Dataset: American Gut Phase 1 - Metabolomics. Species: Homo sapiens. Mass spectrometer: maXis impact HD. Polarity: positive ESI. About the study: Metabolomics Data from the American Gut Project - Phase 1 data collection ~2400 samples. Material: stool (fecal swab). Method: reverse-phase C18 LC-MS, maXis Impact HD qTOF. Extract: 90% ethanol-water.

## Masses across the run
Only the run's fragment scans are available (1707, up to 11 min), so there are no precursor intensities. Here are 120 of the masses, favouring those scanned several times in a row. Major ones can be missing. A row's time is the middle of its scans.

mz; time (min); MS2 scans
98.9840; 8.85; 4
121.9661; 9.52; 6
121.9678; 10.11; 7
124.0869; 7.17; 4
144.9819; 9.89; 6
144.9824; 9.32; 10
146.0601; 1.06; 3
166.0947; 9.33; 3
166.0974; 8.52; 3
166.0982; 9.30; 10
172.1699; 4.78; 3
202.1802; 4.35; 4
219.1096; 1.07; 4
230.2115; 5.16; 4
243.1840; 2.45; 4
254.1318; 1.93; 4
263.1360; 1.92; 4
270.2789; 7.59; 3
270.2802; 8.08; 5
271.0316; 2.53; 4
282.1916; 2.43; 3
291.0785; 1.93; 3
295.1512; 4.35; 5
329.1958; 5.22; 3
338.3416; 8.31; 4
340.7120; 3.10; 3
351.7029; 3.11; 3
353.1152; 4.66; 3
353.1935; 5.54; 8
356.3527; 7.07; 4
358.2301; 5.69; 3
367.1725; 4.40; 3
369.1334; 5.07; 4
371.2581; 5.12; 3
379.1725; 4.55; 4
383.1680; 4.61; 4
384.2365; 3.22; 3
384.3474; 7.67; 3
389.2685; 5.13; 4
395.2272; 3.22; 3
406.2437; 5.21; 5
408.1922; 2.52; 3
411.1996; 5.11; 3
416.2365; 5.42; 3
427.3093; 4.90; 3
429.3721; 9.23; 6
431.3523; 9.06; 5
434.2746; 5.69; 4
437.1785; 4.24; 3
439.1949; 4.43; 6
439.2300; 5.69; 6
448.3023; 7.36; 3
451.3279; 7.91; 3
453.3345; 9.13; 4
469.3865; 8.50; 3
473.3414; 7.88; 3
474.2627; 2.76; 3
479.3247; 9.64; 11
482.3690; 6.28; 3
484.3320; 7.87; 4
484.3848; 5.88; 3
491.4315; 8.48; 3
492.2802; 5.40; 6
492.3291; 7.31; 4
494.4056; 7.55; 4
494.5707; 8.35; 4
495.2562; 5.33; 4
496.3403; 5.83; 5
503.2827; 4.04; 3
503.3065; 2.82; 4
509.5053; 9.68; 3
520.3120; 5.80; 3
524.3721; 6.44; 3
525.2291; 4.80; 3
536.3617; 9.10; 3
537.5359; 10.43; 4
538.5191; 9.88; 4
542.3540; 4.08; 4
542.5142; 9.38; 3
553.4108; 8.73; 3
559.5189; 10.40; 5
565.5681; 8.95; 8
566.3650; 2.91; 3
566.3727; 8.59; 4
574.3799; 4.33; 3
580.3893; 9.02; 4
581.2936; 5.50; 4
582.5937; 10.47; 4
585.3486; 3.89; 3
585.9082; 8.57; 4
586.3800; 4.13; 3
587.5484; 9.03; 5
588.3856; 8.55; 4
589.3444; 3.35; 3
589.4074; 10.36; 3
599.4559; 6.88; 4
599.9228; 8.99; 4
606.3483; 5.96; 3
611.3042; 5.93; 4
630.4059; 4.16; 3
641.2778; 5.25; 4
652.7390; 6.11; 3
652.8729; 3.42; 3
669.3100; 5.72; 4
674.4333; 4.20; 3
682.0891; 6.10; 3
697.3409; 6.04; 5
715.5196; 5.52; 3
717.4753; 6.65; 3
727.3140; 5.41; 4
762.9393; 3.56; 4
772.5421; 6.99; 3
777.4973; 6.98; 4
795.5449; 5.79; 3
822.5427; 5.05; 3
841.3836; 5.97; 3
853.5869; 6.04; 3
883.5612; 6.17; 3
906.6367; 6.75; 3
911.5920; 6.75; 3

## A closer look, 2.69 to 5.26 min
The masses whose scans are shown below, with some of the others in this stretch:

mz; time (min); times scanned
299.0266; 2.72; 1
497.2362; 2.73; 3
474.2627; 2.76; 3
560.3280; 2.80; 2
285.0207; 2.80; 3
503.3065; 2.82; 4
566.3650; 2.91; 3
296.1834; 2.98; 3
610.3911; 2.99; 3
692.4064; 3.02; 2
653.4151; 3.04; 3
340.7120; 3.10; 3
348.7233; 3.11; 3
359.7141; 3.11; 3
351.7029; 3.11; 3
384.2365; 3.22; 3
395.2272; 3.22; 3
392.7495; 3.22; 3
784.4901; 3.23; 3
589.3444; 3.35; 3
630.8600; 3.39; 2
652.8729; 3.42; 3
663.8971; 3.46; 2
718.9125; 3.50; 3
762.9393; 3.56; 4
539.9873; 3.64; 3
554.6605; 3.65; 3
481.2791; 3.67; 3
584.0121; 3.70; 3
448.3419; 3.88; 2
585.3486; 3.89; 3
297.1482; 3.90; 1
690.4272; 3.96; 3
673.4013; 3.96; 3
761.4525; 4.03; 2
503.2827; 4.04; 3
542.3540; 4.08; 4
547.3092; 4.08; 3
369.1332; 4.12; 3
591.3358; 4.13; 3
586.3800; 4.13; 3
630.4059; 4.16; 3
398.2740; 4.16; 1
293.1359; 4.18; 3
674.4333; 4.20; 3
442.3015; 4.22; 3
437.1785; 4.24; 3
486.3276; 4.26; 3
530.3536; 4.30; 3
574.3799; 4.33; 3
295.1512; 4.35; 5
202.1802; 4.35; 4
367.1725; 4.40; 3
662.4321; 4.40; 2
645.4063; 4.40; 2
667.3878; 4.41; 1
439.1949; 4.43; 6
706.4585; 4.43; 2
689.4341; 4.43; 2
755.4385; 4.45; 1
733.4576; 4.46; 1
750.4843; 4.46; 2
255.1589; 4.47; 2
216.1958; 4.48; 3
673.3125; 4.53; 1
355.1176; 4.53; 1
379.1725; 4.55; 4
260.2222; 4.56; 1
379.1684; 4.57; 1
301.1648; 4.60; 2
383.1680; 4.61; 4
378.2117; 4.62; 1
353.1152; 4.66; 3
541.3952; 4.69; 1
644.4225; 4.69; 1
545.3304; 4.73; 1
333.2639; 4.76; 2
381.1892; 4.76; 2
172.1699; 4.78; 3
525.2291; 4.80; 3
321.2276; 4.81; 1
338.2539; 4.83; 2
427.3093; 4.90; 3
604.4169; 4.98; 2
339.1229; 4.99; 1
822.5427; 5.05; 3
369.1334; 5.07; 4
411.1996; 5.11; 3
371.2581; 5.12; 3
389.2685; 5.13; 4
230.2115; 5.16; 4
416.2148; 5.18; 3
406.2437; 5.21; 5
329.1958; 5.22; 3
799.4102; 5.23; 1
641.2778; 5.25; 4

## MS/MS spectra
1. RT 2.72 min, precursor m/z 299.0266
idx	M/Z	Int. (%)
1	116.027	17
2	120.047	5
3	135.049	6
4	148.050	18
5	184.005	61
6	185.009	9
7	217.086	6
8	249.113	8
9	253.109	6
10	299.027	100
C10H11N4O3S2+; most likely C10H10N4O3S2 as [M+H]+. No structure assigned.
Candidates for C10H10N4O3S2 [M+H]+, with the chance of each:
  Cc1nnc(NS(=O)(=O)c2ccc(NC=O)cc2)s1 (in silico) (8%)
  4-[(5-methyl-1,3,4-thiadiazol-2-yl)sulfamoyl]benzamide, Cc1nnc(NS(=O)(=O)c2ccc(C(N)=O)cc2)s1 (4%)
  not listed (88%)
Peak assignments:
  116.027 C3H6N3S+
  148.050 C7H6N3O+
  184.005 C5H4N4O2S+•
  299.027 C10H11N4O3S2+ precursor

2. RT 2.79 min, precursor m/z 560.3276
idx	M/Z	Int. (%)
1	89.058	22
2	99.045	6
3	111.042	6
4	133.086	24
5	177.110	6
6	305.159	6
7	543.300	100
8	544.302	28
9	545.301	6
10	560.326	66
C24H50NO13+; most likely C24H46O13 as [M+NH4]+. No structure assigned.
Peak assignments:
  99.045 C5H7O2+
  305.159 C14H25O7+
  543.300 C24H47O13+ (NH3 lost)
  560.326 C24H50NO13+ precursor

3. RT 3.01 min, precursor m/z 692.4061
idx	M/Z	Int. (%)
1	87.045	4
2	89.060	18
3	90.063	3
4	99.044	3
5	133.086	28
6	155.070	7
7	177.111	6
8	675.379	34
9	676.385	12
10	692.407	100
C30H62NO16+; most likely C30H58O16 as [M+NH4]+. No structure assigned.
Candidates for C30H58O16 [M+NH4]+, with the chance of each:
  OCCOCCOCCOCCOCCOCCOC1COC2C(OCCOCCOCCOCCOCCOCCO)COC12 (in silico) (8%)
  O=C(O)CCCCC(=O)OCCOCCOCCOCCOCCOCCOCCOCCOCCOCCOCCOCCO (4%)
  O=C(CCCCC(=O)OCCOCCOCCOCCOCCOCCO)OCCOCCOCCOCCOCCOCCO (in silico) (3%)
  not listed (85%)
Peak assignments:
  89.060 C4H9O2+
  99.044 C5H7O2+
  155.070 C8H11O3+
  675.379 C30H59O16+ (NH3 lost)
  692.407 C30H62NO16+ precursor

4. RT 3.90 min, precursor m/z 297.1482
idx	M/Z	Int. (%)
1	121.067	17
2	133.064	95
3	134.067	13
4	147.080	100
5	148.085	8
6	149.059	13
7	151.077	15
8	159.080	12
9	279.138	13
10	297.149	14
Ion formula C19H21O3+; adduct and structure open.
Peak assignments:
  133.064 C9H9O+
  147.080 C10H11O+
  149.059 C9H9O2+
  159.080 C11H11O+
  279.138 C19H19O2+ (H2O lost)
  297.149 C19H21O3+ precursor

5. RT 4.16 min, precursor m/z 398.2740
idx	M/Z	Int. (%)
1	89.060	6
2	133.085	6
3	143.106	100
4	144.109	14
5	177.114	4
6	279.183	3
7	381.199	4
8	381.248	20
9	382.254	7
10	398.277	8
C18H40NO8+; most likely C18H36O8 as [M+NH4]+. No structure assigned.
Candidates for C18H36O8 [M+NH4]+, with the chance of each:
  CCCCCC(=O)OCCOCCOCCOCCOCCOCCO (16%)
  not listed (84%)
Peak assignments:
  89.060 C4H9O2+
  143.106 C8H15O2+
  381.248 C18H37O8+ (NH3 lost)
  398.277 C18H40NO8+ precursor

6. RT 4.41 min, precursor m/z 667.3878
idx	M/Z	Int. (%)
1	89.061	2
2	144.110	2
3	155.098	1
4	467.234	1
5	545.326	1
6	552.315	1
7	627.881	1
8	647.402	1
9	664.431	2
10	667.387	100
Tentative composition C30H60NaO14+. This ion alone may not settle the call.

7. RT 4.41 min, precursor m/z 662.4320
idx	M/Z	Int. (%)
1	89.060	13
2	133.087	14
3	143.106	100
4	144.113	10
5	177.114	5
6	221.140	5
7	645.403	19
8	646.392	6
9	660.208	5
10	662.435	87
Tentatively CCCCCC(=O)OCCOCCOCCOCCOCCOCCOCCOCCOCCOCCOCCOCCO (C30H60O14, [M+NH4]+). Likely class: Fatty Acyls.
Candidates for C30H60O14 [M+NH4]+, with the chance of each:
  CCCCCC(=O)OCCOCCOCCOCCOCCOCCOCCOCCOCCOCCOCCOCCO (66%)
  not listed (34%)
Peak assignments:
  89.060 C4H9O2+
  143.106 C8H15O2+
  645.403 C30H61O14+ (NH3 lost)
  662.435 C30H64NO14+ precursor

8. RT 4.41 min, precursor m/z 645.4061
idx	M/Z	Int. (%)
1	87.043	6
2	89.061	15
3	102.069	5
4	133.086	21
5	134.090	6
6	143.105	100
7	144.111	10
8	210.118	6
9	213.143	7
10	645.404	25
Elutes with scan 7, and the two masses fit one molecule, C30H60O14, as [M+NH4]+ there and [M+H]+ here. The ion is then C30H61O14+.

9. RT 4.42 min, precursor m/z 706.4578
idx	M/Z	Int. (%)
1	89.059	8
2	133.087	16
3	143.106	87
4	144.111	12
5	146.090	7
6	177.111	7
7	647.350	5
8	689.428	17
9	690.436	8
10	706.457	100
Tentative composition C32H68NO15+.
Peak assignments:
  143.106 C8H15O2+
  689.428 C32H65O15+ (NH3 lost)
  706.457 C32H68NO15+ precursor

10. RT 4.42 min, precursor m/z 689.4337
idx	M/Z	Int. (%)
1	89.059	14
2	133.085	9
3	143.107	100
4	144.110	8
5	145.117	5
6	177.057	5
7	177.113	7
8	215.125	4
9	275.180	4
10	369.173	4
Tentative composition C32H65O15+. This ion alone may not settle the call.
Peak assignments:
  89.059 C4H9O2+
  143.107 C8H15O2+
  275.180 C21H23+

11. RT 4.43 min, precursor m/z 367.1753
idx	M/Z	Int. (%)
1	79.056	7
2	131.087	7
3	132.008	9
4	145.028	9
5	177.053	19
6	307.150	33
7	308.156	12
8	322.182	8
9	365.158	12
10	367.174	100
Unknown.

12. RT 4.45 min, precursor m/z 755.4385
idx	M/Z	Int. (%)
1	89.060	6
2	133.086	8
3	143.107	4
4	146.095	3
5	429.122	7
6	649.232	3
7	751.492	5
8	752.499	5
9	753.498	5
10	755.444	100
Tentative composition C34H68NaO16+. This ion alone may not settle the call.

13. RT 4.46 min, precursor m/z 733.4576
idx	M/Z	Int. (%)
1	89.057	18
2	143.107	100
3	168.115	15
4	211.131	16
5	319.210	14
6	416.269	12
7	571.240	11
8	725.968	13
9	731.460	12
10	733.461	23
Low-mass fragments fit 143.107 C8H15O2+.

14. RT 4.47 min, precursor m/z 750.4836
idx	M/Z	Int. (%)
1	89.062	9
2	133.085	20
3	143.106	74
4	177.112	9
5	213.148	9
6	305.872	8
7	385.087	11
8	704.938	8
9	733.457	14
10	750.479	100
C34H72NO16+; most likely C34H68O16 as [M+NH4]+. No structure assigned. This scan alone may not settle the call.
Candidates for C34H68O16 [M+NH4]+, with the chance of each:
  CCCCCC(=O)OCCOCCOCCOCCOCCOCCOCCOCCOCCOCCOCCOCCOCCOCCO (in silico) (16%)
  not listed (84%)
Peak assignments:
  143.106 C8H15O2+
  213.148 C12H21O3+
  733.457 C34H69O16+ (NH3 lost)
  750.479 C34H72NO16+ precursor

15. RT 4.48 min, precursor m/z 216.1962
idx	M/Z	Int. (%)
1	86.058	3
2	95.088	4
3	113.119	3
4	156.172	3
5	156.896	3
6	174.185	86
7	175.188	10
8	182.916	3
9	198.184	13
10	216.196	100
C12H26NO2+; most likely C12H25NO2 as [M+H]+. No structure assigned. This scan alone may not settle the call.
Candidates for C12H25NO2 [M+H]+, with the chance of each:
  CC(=O)NCCCCCCCCCCO (in silico) (9%)
  CCCCCCCCN(CCO)C(C)=O (in silico) (5%)
  not listed (86%)
Peak assignments:
  174.185 C10H24NO+ (C2H2O lost)
  198.184 C12H24NO+ (H2O lost)
  216.196 C12H26NO2+ precursor

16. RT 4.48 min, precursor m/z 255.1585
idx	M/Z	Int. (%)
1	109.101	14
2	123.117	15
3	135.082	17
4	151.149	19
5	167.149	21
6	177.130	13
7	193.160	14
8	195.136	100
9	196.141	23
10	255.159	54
Tentative composition C14H23O4+. This scan alone may not settle the call.
Peak assignments:
  109.101 C8H13+
  123.117 C9H15+
  195.136 C12H19O2+ (C2H4O2 lost)
  255.159 C14H23O4+ precursor

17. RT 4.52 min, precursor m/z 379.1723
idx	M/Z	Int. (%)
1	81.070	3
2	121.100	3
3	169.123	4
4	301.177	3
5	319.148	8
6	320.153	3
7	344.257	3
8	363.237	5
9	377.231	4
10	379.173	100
Ion formula C18H28NaO7+; adduct and structure open. This scan alone may not settle the call.

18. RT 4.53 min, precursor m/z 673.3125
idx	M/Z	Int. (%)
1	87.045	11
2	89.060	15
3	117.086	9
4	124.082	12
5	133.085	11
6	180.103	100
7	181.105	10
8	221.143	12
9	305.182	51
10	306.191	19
Low-mass fragments fit 89.060 C4H9O2+, 87.045 C4H7O2+.

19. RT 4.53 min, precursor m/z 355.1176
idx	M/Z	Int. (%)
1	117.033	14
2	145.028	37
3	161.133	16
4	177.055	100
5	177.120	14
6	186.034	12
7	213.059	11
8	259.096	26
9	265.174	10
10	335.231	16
C20H19O6+; most likely C20H18O6 as [M+H]+. No structure assigned.
Peak assignments:
  117.033 C8H5O+
  145.028 C9H5O2+
  177.055 C10H9O3+
  259.096 C15H15O4+ (C5H4O2 lost)

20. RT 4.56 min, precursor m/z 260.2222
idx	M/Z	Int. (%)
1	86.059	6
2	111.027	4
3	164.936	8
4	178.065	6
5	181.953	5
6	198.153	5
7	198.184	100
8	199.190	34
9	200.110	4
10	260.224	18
C14H30NO3+; most likely C14H29NO3 as [M+H]+. No structure assigned. This scan alone may not settle the call.
Candidates for C14H29NO3 [M+H]+, with the chance of each:
  N-[2-(2-hydroxyethoxy)ethyl]decanamide, CCCCCCCCCC(=O)NCCOCCO (14%)
  N-[2-(2-hydroxyethoxy)ethyl]-N-octylacetamide, CCCCCCCCN(CCOCCO)C(C)=O (5%)
  N-[3-(2-hydroxyethoxy)propyl]nonanamide, CCCCCCCCC(=O)NCCCOCCO (4%)
  not listed (77%)
Peak assignments:
  198.184 C12H24NO+ (C2H6O2 lost)
  260.224 C14H30NO3+ precursor

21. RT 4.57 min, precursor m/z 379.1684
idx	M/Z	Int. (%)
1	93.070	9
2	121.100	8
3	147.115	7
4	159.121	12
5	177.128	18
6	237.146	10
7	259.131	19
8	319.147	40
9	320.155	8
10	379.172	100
Precursor loses C2H4O2 to 319.147. Low-mass fragments fit 93.070 C7H9+.

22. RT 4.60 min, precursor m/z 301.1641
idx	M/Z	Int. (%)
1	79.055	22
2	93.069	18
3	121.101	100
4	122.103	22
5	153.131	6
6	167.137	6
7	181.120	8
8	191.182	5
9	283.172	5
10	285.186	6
C15H25O6+; most likely C15H24O6 as [M+H]+. No structure assigned.
Peak assignments:
  79.055 C6H7+
  93.069 C7H9+
  121.101 C9H13+

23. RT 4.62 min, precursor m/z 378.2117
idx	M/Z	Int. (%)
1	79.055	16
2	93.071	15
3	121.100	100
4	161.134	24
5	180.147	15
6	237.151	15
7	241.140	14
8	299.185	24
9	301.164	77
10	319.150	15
Tentative composition C17H32NO8+. This scan alone may not settle the call.
Candidates for C17H28O8 [M+NH4]+, with the chance of each:
  C=CC(C)(CCC=C(C)C(=O)OC)OC1OC(CO)C(O)C(O)C1O (10%)
  not listed (90%)
Peak assignments:
  79.055 C6H7+
  93.071 C7H9+
  121.100 C9H13+
  299.185 C16H27O5+ (CH5NO3 lost)
  301.164 C15H25O6+ (C2H7NO2 lost)

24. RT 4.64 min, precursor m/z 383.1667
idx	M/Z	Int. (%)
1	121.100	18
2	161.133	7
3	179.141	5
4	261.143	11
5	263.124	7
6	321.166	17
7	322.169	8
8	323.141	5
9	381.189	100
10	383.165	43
Tentative composition C17H28NaO8+. This scan alone may not settle the call. Much of the strong signal is not assigned to this ion.

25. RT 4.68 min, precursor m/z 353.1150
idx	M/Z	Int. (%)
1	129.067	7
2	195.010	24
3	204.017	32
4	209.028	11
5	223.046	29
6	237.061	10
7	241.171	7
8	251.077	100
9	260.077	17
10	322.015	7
Likely calcium adduct ion: CaC16H22N2O3Na+.

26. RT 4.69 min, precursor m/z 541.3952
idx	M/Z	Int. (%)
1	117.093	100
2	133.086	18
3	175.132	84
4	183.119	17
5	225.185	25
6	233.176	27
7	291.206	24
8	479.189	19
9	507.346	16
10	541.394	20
Ion formula C27H57O10+; adduct and structure open. Much of the strong signal is not assigned to this ion.

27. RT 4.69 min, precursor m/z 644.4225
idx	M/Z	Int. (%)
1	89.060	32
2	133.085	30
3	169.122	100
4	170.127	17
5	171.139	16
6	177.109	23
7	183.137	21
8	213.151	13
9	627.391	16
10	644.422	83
Low-mass fragments fit 171.139 C10H19O2+, 89.060 C4H9O2+. Commonly read as 89.060 (polyethylene glycol unit), though other structures fit.

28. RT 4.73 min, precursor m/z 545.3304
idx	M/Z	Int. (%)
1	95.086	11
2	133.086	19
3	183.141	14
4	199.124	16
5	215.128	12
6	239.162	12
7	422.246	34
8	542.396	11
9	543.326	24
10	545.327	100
Not annotated.

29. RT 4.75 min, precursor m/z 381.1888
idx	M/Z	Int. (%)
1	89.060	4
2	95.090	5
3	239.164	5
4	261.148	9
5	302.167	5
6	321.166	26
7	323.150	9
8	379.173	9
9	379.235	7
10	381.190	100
Tentative composition C18H30NaO7+.
Peak assignments:
  89.060 C4H9O2+
  239.164 C14H23O3+
  261.148 C16H21O3+
  321.166 C16H26NaO5+ (C2H4O2 lost)
  381.190 C18H30NaO7+ precursor

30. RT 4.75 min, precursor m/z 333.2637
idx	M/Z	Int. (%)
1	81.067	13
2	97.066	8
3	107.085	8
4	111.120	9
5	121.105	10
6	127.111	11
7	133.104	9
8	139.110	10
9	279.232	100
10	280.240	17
C18H37O5+; most likely C18H36O5 as [M+H]+. No structure assigned.
Candidates for C18H36O5 [M+H]+, with the chance of each:
  Isophloionolic acid, O=C(O)CCCCCCCC(O)C(O)CCCCCCCCO (15%)
  9,10,12-trihydroxyoctadecanoic acid, CCCCCCC(O)CC(O)C(O)CCCCCCCC(=O)O (5%)
  9,10,13-trihydroxystearic acid, CCCCCC(O)CCC(O)C(O)CCCCCCCC(=O)O (3%)
  not listed (77%)
Peak assignments:
  107.085 C8H11+
  127.111 C8H15O+
  279.232 C18H31O2+ (3 H2O lost)

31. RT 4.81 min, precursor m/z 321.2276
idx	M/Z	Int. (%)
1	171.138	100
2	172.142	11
C16H33O6+; most likely C16H32O6 as [M+H]+. No structure assigned. Likely class: Fatty Acyls.
Candidates for C16H32O6 [M+H]+, with the chance of each:
  2-[2-[2-(2-hydroxyethoxy)ethoxy]ethoxy]ethyl octanoate, CCCCCCCC(=O)OCCOCCOCCOCCO (46%)
  not listed (54%)
Peak assignments:
  171.138 C10H19O2+

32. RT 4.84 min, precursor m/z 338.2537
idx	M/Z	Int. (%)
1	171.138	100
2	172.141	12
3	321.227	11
Comes out with scan 31, and together they fit one molecule, C16H32O6, as [M+H]+ there and [M+NH4]+ here. Likely 2-[2-[2-(2-hydroxyethoxy)ethoxy]ethoxy]ethyl octanoate, CCCCCCCC(=O)OCCOCCOCCOCCO (C16H32O6, [M+NH4]+). Likely class: Fatty Acyls.
Candidates for C16H32O6 [M+NH4]+, with the chance of each:
  2-[2-[2-(2-hydroxyethoxy)ethoxy]ethoxy]ethyl octanoate, CCCCCCCC(=O)OCCOCCOCCOCCO (70%)
  CCCCC(CC)C(=O)OCCOCCOCCOCCO (4%)
  not listed (26%)
Peak assignments:
  171.138 C10H19O2+
  321.227 C16H33O6+ (NH3 lost)

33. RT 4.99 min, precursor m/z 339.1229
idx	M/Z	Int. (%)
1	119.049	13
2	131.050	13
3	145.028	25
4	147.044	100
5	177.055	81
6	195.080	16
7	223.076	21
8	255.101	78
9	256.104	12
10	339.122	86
Level 2: Demethoxycurcumin | C20H18O5 | [M+H]+ | c1cc(C=CC(=O)CC(=O)C=Cc2ccc(O)cc2)cc(OC)c1O. Compound class: Phenylpropanoids and polyketides / Diarylheptanoids.
Peak assignments:
  119.049 C8H7O+
  145.028 C9H5O2+
  147.044 C9H7O2+ coumaroyl acylium
  177.055 C10H9O3+ feruloyl acylium
  195.080 C14H11O+
  223.076 C15H11O2+
  255.101 C16H15O3+ (C4H4O2 lost)
  339.122 C20H19O5+ precursor

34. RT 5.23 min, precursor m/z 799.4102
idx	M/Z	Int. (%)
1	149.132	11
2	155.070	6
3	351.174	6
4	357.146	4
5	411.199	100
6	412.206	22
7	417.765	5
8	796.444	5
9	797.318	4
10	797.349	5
C38H64NaO16+; most likely C19H32O8 as [2M+Na]+. No structure assigned. Likely class: Carboxylic acids and derivatives. This ion alone may not settle the call.
Peak assignments:
  149.132 C11H17+
  155.070 C8H11O3+
  351.174 C26H23O+

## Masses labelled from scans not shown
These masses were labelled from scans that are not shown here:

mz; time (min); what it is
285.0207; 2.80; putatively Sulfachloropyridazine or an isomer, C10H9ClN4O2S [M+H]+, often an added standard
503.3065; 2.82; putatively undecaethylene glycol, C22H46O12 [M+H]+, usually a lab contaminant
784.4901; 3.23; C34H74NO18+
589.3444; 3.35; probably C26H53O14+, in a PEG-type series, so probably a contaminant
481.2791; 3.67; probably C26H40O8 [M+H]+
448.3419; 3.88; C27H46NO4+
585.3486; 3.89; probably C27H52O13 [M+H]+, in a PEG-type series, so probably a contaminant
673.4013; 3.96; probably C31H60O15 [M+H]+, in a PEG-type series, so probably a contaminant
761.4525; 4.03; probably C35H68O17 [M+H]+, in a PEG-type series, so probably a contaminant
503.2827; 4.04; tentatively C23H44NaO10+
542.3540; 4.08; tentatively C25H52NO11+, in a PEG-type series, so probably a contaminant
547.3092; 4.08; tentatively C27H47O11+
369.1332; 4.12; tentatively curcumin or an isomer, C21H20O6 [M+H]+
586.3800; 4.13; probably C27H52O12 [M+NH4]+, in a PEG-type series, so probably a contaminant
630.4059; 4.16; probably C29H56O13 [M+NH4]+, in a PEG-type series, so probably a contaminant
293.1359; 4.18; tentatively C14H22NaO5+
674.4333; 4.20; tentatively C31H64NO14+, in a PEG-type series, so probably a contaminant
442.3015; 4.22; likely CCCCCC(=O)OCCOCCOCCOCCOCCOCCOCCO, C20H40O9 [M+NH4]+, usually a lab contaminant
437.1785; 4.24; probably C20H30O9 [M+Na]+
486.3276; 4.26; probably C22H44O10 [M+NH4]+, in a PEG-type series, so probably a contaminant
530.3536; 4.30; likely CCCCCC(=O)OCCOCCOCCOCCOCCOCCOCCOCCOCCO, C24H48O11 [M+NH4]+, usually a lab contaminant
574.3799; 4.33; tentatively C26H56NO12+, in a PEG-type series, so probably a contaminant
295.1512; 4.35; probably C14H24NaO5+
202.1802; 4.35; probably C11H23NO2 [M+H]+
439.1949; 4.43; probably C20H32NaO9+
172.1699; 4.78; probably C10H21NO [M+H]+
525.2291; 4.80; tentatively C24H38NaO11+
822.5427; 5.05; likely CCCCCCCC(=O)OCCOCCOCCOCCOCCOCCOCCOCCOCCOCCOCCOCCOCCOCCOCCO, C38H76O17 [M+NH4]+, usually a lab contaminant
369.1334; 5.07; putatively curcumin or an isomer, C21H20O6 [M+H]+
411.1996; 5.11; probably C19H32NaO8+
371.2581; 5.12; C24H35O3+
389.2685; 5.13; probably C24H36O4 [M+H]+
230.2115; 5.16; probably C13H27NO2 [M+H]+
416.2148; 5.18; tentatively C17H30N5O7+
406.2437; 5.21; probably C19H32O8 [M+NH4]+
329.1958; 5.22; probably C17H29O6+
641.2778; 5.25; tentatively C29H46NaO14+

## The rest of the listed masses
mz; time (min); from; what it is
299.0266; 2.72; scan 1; probably C10H10N4O3S2 [M+H]+
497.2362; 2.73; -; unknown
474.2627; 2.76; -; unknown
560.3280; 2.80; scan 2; probably C24H46O13 [M+NH4]+, in a PEG-type series, so probably a contaminant
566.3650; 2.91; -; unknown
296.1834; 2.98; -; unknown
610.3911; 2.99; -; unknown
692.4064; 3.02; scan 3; probably C30H58O16 [M+NH4]+, in a PEG-type series, so probably a contaminant
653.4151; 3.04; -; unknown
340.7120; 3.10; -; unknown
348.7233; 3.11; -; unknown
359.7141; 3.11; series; probably an ethoxylated polymer, one of a series with steps of C2H4O
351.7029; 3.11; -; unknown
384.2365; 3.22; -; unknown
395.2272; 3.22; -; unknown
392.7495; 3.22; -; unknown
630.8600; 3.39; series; probably an ethoxylated polymer, one of a series with steps of C2H4O
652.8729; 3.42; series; probably an ethoxylated polymer, one of a series with steps of C2H4O
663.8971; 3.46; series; probably an ethoxylated polymer, one of a series with steps of C2H4O
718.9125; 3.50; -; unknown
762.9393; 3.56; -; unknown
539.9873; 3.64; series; probably an ethoxylated polymer, one of a series with steps of C2H4O
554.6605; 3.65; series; probably an ethoxylated polymer, one of a series with steps of C2H4O
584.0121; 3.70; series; probably an ethoxylated polymer, one of a series with steps of C2H4O
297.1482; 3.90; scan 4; C19H21O3+
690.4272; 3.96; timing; probably [M+NH4]+ of the molecule that gives 673.4013 (C31H60O15), in a PEG-type series, so probably a contaminant
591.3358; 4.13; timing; probably [M+Na]+ of the molecule that gives 586.3800 (C27H52O12), in a PEG-type series, so probably a contaminant
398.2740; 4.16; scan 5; probably C18H36O8 [M+NH4]+, in a PEG-type series, so probably a contaminant
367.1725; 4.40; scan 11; unknown
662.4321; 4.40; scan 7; tentatively CCCCCC(=O)OCCOCCOCCOCCOCCOCCOCCOCCOCCOCCOCCOCCO, C30H60O14 [M+NH4]+, usually a lab contaminant
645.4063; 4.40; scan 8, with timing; probably [M+H]+ of the molecule that gives 662.4321 (C30H60O14), usually a lab contaminant
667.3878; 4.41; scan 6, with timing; probably [M+Na]+ of the molecule that gives 662.4321 (C30H60O14), usually a lab contaminant
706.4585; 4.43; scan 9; tentatively C32H68NO15+, in a PEG-type series, so probably a contaminant
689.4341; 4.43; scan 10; tentatively C32H65O15+, in a PEG-type series, so probably a contaminant
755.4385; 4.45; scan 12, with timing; probably [M+Na]+ of the molecule that gives 750.4843 (C34H68O16), in a PEG-type series, so probably a contaminant
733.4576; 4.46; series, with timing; probably [M+H]+ of the molecule that gives 750.4843 (C34H68O16), in a PEG-type series, so probably a contaminant
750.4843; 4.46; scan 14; probably C34H68O16 [M+NH4]+, in a PEG-type series, so probably a contaminant
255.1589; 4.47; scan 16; tentatively C14H23O4+
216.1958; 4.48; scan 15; probably C12H25NO2 [M+H]+
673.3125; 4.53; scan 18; unknown
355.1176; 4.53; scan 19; probably C20H18O6 [M+H]+
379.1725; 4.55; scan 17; probably C18H28NaO7+
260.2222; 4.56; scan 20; probably C14H29NO3 [M+H]+
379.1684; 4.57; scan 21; unknown
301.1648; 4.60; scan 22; probably C15H24O6 [M+H]+
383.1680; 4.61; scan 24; tentatively C17H28NaO8+ (the spectrum may be mixed)
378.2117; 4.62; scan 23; tentatively C17H32NO8+
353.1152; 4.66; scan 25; probably a calcium adduct ion
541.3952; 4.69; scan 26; probably C27H57O10+ (the spectrum may be mixed)
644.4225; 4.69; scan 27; unknown
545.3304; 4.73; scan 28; unknown
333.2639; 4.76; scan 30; probably C18H36O5 [M+H]+
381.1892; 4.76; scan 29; tentatively C18H30NaO7+
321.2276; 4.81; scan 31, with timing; probably [M+H]+ of the molecule that gives 338.2539 (C16H32O6), usually a lab contaminant
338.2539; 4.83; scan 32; likely 2-[2-[2-(2-hydroxyethoxy)ethoxy]ethoxy]ethyl octanoate, C16H32O6 [M+NH4]+, usually a lab contaminant
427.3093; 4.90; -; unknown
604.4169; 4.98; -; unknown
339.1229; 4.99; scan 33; putatively Demethoxycurcumin, C20H18O5 [M+H]+
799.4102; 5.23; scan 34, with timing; probably [2M+Na]+ of the molecule that gives 406.2437 (C19H32O8)

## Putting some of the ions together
- At 3.96 min, 2 masses probably come from one molecule, C31H60O15, in a PEG-type series, so probably a contaminant: 673.4013 [M+H]+ and 690.4272 [M+NH4]+.
- At 4.13 min, 2 masses probably come from one molecule, C27H52O12, in a PEG-type series, so probably a contaminant: 586.3800 [M+NH4]+ and 591.3358 [M+Na]+.
- At 4.40 min, 3 masses probably come from one molecule, tentatively CCCCCC(=O)OCCOCCOCCOCCOCCOCCOCCOCCOCCOCCOCCOCCO (C30H60O14), usually a lab contaminant: 662.4321 [M+NH4]+, 645.4063 [M+H]+ and 667.3878 [M+Na]+.
- At 4.46 min, 3 masses probably come from one molecule, C34H68O16, in a PEG-type series, so probably a contaminant: 750.4843 [M+NH4]+, 733.4576 [M+H]+ and 755.4385 [M+Na]+.
- At 4.83 min, 2 masses probably come from one molecule, likely 2-[2-[2-(2-hydroxyethoxy)ethoxy]ethoxy]ethyl octanoate (C16H32O6), usually a lab contaminant: 338.2539 [M+NH4]+ and 321.2276 [M+H]+.
- At 5.21 min, 2 masses probably come from one molecule, C19H32O8: 406.2437 [M+NH4]+ and 799.4102 [2M+Na]+.